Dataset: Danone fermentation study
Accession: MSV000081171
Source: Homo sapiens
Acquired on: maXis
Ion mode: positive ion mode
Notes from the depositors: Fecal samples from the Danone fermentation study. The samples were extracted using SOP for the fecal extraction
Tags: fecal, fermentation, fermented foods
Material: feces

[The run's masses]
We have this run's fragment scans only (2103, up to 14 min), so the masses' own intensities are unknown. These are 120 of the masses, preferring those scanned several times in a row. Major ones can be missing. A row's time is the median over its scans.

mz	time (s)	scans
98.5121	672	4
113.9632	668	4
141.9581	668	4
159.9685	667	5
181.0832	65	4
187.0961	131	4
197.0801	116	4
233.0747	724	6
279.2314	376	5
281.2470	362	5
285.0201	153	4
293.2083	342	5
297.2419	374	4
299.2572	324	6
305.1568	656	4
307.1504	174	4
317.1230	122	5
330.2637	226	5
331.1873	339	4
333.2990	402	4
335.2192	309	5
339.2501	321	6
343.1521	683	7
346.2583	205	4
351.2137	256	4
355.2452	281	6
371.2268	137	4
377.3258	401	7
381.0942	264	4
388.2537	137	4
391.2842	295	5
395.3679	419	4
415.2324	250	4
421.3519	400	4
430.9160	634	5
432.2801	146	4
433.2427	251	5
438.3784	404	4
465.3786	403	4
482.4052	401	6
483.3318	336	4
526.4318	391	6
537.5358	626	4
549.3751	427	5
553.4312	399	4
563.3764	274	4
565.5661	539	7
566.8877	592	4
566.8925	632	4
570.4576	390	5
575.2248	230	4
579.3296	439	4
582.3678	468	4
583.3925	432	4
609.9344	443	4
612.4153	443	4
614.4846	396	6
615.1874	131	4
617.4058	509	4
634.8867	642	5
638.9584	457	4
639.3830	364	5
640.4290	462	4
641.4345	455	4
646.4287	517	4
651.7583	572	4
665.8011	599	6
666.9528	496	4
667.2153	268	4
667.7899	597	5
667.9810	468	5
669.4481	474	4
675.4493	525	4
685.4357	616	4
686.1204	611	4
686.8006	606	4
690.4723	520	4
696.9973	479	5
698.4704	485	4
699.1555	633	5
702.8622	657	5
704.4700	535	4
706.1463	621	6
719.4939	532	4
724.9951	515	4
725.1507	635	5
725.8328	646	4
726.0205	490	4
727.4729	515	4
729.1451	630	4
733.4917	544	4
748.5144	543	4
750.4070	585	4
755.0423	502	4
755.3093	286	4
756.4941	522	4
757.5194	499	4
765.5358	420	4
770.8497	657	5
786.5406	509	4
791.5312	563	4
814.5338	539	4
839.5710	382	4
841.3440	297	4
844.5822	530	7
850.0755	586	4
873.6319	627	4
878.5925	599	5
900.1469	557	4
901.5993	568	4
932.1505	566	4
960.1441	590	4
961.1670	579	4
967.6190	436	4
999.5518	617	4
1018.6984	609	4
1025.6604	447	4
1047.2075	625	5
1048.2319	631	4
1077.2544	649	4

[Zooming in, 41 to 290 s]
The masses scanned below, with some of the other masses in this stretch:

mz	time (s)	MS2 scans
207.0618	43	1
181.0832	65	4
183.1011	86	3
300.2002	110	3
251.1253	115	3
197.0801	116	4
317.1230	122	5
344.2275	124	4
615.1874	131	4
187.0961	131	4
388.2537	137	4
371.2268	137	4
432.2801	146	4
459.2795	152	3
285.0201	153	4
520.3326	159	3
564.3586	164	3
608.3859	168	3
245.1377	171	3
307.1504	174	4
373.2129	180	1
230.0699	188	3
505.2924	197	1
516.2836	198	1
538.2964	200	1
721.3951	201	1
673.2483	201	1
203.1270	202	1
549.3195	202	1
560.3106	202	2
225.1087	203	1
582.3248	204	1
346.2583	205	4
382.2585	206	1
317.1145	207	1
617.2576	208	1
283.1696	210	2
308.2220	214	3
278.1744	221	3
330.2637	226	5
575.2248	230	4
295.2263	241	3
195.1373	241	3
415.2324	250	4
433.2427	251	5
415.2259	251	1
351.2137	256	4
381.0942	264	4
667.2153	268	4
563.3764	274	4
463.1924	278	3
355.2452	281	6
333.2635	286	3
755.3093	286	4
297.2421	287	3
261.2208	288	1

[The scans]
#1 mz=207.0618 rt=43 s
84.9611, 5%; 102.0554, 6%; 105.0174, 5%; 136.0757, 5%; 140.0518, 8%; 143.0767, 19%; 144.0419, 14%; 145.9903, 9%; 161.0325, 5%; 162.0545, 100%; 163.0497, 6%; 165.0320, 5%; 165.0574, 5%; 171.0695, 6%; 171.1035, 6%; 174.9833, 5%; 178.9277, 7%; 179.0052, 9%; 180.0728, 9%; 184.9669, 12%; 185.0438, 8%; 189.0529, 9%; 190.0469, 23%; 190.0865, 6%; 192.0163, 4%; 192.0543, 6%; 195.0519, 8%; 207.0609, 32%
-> Small ions: 105.0174 C3H5O4+, 102.0554 C4H8NO2+.

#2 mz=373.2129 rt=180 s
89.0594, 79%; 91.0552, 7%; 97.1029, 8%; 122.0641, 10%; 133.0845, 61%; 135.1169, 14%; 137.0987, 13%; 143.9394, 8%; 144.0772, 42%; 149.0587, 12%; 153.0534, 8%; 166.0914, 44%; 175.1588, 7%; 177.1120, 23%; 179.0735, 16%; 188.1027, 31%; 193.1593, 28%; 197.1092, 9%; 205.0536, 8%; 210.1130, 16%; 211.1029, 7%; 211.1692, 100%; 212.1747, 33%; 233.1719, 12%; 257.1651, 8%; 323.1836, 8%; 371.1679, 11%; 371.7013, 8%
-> Small ions: 135.1169 C10H15+, 89.0594 C4H9O2+. Often a marker: 89.0594 (polyethylene glycol unit); isomers are possible.

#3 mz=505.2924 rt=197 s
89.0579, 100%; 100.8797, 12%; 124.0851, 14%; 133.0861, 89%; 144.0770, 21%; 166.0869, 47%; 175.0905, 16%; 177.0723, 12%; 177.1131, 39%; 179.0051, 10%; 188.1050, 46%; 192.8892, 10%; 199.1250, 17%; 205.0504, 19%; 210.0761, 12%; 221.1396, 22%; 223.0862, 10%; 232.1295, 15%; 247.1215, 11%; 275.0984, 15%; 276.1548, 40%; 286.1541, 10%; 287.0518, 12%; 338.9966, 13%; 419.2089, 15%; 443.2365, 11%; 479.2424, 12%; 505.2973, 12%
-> Small ions: 166.0869 C9H12NO2+, 133.0861 C6H13O3+. Often a marker: 133.0861 (polyethylene glycol unit); isomers are possible.

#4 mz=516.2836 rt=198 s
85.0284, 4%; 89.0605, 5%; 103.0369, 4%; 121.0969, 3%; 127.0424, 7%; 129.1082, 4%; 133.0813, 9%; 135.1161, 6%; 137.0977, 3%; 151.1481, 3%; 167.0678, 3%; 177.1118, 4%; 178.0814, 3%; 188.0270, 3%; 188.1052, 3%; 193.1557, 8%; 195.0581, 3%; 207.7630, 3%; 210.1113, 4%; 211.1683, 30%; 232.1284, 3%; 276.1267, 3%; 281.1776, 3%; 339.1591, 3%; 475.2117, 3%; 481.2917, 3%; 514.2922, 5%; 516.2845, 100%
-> Small ions: 151.1481 C11H19+, 135.1161 C10H15+, 121.0969 C4H13N2O2+, 89.0605 C4H9O2+, 85.0284 C4H5O2+. Often a marker: 89.0605 (polyethylene glycol unit); isomers are possible.

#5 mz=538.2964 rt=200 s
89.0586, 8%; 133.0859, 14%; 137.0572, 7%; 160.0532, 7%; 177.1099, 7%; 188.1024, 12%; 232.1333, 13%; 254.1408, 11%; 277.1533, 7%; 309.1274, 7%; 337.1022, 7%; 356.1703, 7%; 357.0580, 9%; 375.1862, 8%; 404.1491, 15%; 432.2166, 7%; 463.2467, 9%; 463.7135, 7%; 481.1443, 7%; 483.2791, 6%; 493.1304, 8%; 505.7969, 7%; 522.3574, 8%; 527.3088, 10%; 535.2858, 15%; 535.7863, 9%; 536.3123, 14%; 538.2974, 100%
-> Best ion formula, uncertain: C26H45NNaO9+. This ion alone may not settle the call.

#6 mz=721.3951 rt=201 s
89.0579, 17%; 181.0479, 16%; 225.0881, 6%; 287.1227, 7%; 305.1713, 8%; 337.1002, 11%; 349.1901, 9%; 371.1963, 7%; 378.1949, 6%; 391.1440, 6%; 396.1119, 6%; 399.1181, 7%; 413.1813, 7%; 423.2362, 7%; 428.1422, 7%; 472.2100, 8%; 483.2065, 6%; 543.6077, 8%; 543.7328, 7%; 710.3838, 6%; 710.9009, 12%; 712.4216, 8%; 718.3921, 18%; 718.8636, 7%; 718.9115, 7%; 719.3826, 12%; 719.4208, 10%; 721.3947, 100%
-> Best ion formula, uncertain: C43H53N4O6+. Confidence 0.59.
Structure candidates for C43H52N4O6 [M+H]+, most likely first:
CCC1CC2CN3CCc4c([nH]c5c(-c6c(OC)ccc7c8c([nH]c67)C6(C(=O)OC)CC7CC(CC)C6N(CC8)C7)c(O)ccc45)C(C(=O)OC)(C2)C13, p=0.14
none of these, p=0.86
Peak formulas, by exact mass:
m/z 181.0479 C7H7N3O3+•
m/z 225.0881 C13H11N3O+•
m/z 287.1227 C12H19N2O6+
m/z 305.1713 C13H25N2O6+
m/z 349.1901 C22H25N2O2+
m/z 371.1963 C21H27N2O4+
m/z 378.1949 C26H24N3+
m/z 391.1440 C26H19N2O2+
m/z 396.1119 C27H14N3O+
m/z 413.1813 C21H25N4O5+
m/z 428.1422 C30H20O3+•
m/z 472.2100 C29H30NO5+
m/z 721.3947 C43H53N4O6+ (precursor)

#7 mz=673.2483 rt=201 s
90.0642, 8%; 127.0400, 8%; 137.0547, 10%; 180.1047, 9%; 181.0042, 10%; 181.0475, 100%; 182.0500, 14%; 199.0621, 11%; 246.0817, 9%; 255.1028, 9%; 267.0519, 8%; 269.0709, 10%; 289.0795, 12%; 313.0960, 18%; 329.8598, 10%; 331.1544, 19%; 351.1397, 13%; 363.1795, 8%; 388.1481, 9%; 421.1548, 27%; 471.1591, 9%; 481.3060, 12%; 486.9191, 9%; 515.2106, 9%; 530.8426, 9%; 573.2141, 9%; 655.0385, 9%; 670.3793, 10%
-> Best ion formula, uncertain: C34H41O14+. This scan alone may not settle the call. Some main peaks are unassigned, so the spectrum may be mixed.

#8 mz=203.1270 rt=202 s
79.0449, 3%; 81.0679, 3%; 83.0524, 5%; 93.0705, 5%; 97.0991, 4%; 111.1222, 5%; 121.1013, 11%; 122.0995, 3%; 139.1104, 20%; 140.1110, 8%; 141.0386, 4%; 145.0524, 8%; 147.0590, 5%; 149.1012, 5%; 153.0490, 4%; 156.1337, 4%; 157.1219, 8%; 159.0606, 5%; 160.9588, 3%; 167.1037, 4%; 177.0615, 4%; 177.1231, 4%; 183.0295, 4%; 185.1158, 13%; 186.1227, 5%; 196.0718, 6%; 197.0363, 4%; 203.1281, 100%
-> Best ion formula, uncertain: C10H19O4+.

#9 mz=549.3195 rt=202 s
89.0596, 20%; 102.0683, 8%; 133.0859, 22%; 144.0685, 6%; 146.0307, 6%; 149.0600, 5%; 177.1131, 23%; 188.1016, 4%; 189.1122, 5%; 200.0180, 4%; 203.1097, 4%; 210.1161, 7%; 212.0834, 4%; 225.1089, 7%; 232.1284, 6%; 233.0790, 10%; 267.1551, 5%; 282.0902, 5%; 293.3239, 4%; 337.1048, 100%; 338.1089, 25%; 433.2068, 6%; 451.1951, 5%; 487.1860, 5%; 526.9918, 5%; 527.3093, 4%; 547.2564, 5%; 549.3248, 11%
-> Small ions: 133.0859 C6H13O3+, 89.0596 C4H9O2+. Often a marker: 133.0859 (polyethylene glycol unit), 89.0596 (polyethylene glycol unit); isomers are possible.

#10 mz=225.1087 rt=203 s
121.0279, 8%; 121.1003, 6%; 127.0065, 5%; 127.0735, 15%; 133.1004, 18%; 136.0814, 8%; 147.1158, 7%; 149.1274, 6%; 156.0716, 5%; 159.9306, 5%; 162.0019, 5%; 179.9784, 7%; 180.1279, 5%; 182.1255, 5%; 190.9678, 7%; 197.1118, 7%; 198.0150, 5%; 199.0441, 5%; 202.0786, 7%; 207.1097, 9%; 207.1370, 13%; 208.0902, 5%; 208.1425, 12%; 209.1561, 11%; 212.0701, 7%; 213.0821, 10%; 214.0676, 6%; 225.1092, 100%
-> Best ion formula, uncertain: C10H18NaO4+. This ion alone may not settle the call.

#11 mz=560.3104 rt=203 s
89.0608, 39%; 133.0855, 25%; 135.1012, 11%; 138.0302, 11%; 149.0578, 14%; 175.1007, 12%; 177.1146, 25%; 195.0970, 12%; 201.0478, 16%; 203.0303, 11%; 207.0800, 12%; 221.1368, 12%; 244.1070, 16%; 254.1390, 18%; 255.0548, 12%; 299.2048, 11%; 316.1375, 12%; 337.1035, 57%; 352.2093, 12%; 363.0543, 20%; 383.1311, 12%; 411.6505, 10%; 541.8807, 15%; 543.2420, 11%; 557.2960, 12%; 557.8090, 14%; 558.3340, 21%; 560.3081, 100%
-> Small ions: 135.1012 C6H15O3+.

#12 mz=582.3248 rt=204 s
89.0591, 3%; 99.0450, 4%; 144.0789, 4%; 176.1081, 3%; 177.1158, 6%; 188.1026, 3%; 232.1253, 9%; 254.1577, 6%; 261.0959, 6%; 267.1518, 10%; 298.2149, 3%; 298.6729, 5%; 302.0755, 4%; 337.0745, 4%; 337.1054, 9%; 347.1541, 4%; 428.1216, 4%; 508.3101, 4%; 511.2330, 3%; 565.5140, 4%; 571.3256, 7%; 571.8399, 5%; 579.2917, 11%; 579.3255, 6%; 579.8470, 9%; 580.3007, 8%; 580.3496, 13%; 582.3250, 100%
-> Best ion formula, uncertain: C28H49NNaO10+. This ion alone may not settle the call.

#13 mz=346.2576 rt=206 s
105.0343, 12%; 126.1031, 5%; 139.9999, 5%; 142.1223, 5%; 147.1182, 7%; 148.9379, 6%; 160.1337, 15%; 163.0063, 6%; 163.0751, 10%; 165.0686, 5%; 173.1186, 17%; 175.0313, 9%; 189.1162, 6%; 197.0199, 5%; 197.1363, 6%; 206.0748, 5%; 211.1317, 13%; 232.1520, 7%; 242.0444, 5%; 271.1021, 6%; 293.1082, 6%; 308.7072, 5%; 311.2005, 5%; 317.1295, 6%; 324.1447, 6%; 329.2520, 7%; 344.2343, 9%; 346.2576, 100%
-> Best ion formula, uncertain: C18H36NO5+. This scan alone may not settle the call.

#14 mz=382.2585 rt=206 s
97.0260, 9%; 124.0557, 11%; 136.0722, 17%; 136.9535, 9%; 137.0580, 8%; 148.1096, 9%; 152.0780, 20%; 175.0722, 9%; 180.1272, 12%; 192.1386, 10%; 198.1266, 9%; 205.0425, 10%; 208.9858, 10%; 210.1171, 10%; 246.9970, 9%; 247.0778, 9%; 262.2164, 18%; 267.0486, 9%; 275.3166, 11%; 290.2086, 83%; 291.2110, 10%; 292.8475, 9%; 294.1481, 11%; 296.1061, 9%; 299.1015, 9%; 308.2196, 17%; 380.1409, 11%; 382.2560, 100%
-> Best ion formula, uncertain: C21H36NO5+.

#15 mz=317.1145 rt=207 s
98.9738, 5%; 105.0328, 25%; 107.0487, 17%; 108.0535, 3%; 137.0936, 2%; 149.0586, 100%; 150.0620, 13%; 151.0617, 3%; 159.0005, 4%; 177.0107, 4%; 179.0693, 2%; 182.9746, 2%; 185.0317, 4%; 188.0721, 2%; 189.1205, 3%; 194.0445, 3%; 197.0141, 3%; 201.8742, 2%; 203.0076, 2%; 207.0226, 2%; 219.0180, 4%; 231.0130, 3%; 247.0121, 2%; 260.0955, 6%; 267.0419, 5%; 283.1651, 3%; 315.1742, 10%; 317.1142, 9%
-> Ion C15H22ClO5+, likely [M+H]+ of C15H21ClO5; structure open. This scan alone may not settle the call. Confidence 0.79.
Structure candidates for C15H21ClO5 [M+H]+, most likely first:
2-[2-[2-(2-chloroethoxy)ethoxy]ethoxy]ethyl benzoate, O=C(OCCOCCOCCOCCCl)c1ccccc1 (in silico), p=0.10
none of these, p=0.90
Peak formulas, by exact mass:
m/z 105.0328 C7H5O+
m/z 107.0487 C7H7O+
m/z 149.0586 C9H9O2+ (loss of C6H13ClO3)
m/z 317.1142 C15H22ClO5+ (precursor)

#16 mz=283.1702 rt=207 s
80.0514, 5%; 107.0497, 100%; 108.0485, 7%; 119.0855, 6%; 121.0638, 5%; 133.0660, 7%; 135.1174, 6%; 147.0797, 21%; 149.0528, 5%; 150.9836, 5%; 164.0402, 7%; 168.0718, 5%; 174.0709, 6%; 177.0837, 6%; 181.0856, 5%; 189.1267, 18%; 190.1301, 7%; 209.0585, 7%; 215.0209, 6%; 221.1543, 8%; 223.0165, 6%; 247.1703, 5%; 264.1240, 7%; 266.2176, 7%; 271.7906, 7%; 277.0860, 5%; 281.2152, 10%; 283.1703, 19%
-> Best ion formula, uncertain: C19H23O2+. This scan alone may not settle the call. Confidence 0.81.
Peak formulas, by exact mass:
m/z 107.0497 C7H7O+ (loss of C12H16O)
m/z 119.0855 C9H11+ (loss of C10H12O2)
m/z 121.0638 C8H9O+ (loss of C11H14O)
m/z 135.1174 C10H15+ (loss of C9H8O2)
m/z 147.0797 C10H11O+ (loss of C9H12O)
m/z 189.1267 C13H17O+ (loss of C6H6O)
m/z 283.1703 C19H23O2+ (precursor)

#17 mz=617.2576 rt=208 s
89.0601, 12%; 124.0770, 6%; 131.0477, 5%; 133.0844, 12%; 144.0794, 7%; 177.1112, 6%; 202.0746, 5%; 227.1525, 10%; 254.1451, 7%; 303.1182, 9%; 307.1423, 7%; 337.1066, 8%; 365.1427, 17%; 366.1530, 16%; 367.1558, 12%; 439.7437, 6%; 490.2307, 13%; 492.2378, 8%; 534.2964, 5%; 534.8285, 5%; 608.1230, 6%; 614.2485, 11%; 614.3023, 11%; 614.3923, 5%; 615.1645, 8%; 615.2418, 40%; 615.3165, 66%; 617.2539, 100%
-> Best ion formula, uncertain: C30H42NaO12+. This scan alone may not settle the call.

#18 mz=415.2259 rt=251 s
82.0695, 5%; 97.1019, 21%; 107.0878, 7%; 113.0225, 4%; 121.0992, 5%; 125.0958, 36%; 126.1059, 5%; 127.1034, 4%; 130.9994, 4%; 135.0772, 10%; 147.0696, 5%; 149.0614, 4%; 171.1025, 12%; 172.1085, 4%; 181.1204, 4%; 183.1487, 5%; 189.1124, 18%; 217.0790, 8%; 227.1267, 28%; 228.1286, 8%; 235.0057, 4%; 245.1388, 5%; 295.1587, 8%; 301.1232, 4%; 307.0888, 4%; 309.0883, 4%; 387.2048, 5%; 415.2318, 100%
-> Small ions: 113.0225 C5H5O3+, 97.1019 C7H13+.

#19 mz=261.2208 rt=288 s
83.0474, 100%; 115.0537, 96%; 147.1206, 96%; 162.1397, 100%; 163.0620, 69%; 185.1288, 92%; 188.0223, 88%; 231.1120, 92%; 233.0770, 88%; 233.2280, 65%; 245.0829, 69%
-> Best ion formula, uncertain: C18H29O+. This ion alone may not settle the call.

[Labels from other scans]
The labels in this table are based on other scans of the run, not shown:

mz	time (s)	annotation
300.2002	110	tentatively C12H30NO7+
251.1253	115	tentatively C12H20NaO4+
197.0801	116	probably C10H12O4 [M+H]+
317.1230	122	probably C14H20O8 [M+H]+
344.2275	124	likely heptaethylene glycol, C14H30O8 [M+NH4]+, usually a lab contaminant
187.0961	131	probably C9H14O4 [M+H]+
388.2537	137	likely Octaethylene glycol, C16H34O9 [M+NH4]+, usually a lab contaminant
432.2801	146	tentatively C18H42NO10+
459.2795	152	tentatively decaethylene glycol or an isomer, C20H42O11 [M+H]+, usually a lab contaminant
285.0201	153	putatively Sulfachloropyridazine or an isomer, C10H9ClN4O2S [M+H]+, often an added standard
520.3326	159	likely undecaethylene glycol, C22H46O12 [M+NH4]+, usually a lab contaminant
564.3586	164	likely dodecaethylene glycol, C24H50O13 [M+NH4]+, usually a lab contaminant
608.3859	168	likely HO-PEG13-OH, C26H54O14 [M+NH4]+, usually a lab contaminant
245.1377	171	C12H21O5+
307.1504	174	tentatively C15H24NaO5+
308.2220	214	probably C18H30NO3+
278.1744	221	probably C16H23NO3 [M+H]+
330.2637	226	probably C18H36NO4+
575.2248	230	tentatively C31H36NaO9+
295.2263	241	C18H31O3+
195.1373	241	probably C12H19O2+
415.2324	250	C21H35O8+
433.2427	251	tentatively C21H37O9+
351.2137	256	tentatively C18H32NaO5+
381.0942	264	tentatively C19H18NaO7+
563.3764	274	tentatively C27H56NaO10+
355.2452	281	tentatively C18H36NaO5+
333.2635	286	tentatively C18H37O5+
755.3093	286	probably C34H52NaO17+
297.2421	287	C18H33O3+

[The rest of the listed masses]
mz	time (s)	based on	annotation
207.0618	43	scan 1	unassigned
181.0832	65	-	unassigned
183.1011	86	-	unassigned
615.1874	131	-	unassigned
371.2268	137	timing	probably [M+H]+ of the molecule that gives 388.2537 (likely Octaethylene glycol), usually a lab contaminant
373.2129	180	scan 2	unassigned
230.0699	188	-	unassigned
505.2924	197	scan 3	unassigned
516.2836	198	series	probably an ethoxylated polymer, in a series 44.026 Da apart in neutral mass
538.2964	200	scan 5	tentatively C26H45NNaO9+, in a PEG-type series, so probably a contaminant
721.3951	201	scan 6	tentatively C43H53N4O6+
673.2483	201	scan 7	tentatively C34H41O14+ (the spectrum may be mixed)
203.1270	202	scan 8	tentatively C10H19O4+
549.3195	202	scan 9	unassigned
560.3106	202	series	probably an ethoxylated polymer, in a series 44.026 Da apart in neutral mass
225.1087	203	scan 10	tentatively C10H18NaO4+
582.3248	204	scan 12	tentatively C28H49NNaO10+, in a PEG-type series, so probably a contaminant
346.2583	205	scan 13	tentatively C18H36NO5+
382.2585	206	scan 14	tentatively C21H36NO5+
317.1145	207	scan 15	probably C15H21ClO5 [M+H]+
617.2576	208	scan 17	tentatively C30H42NaO12+
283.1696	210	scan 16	tentatively C19H23O2+
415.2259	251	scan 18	unassigned
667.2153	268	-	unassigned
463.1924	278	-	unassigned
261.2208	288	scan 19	tentatively C18H29O+

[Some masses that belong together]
- At 137 s, 2 masses probably come from one molecule, likely Octaethylene glycol (C16H34O9), usually a lab contaminant: 388.2537 [M+NH4]+ and 371.2268 [M+H]+.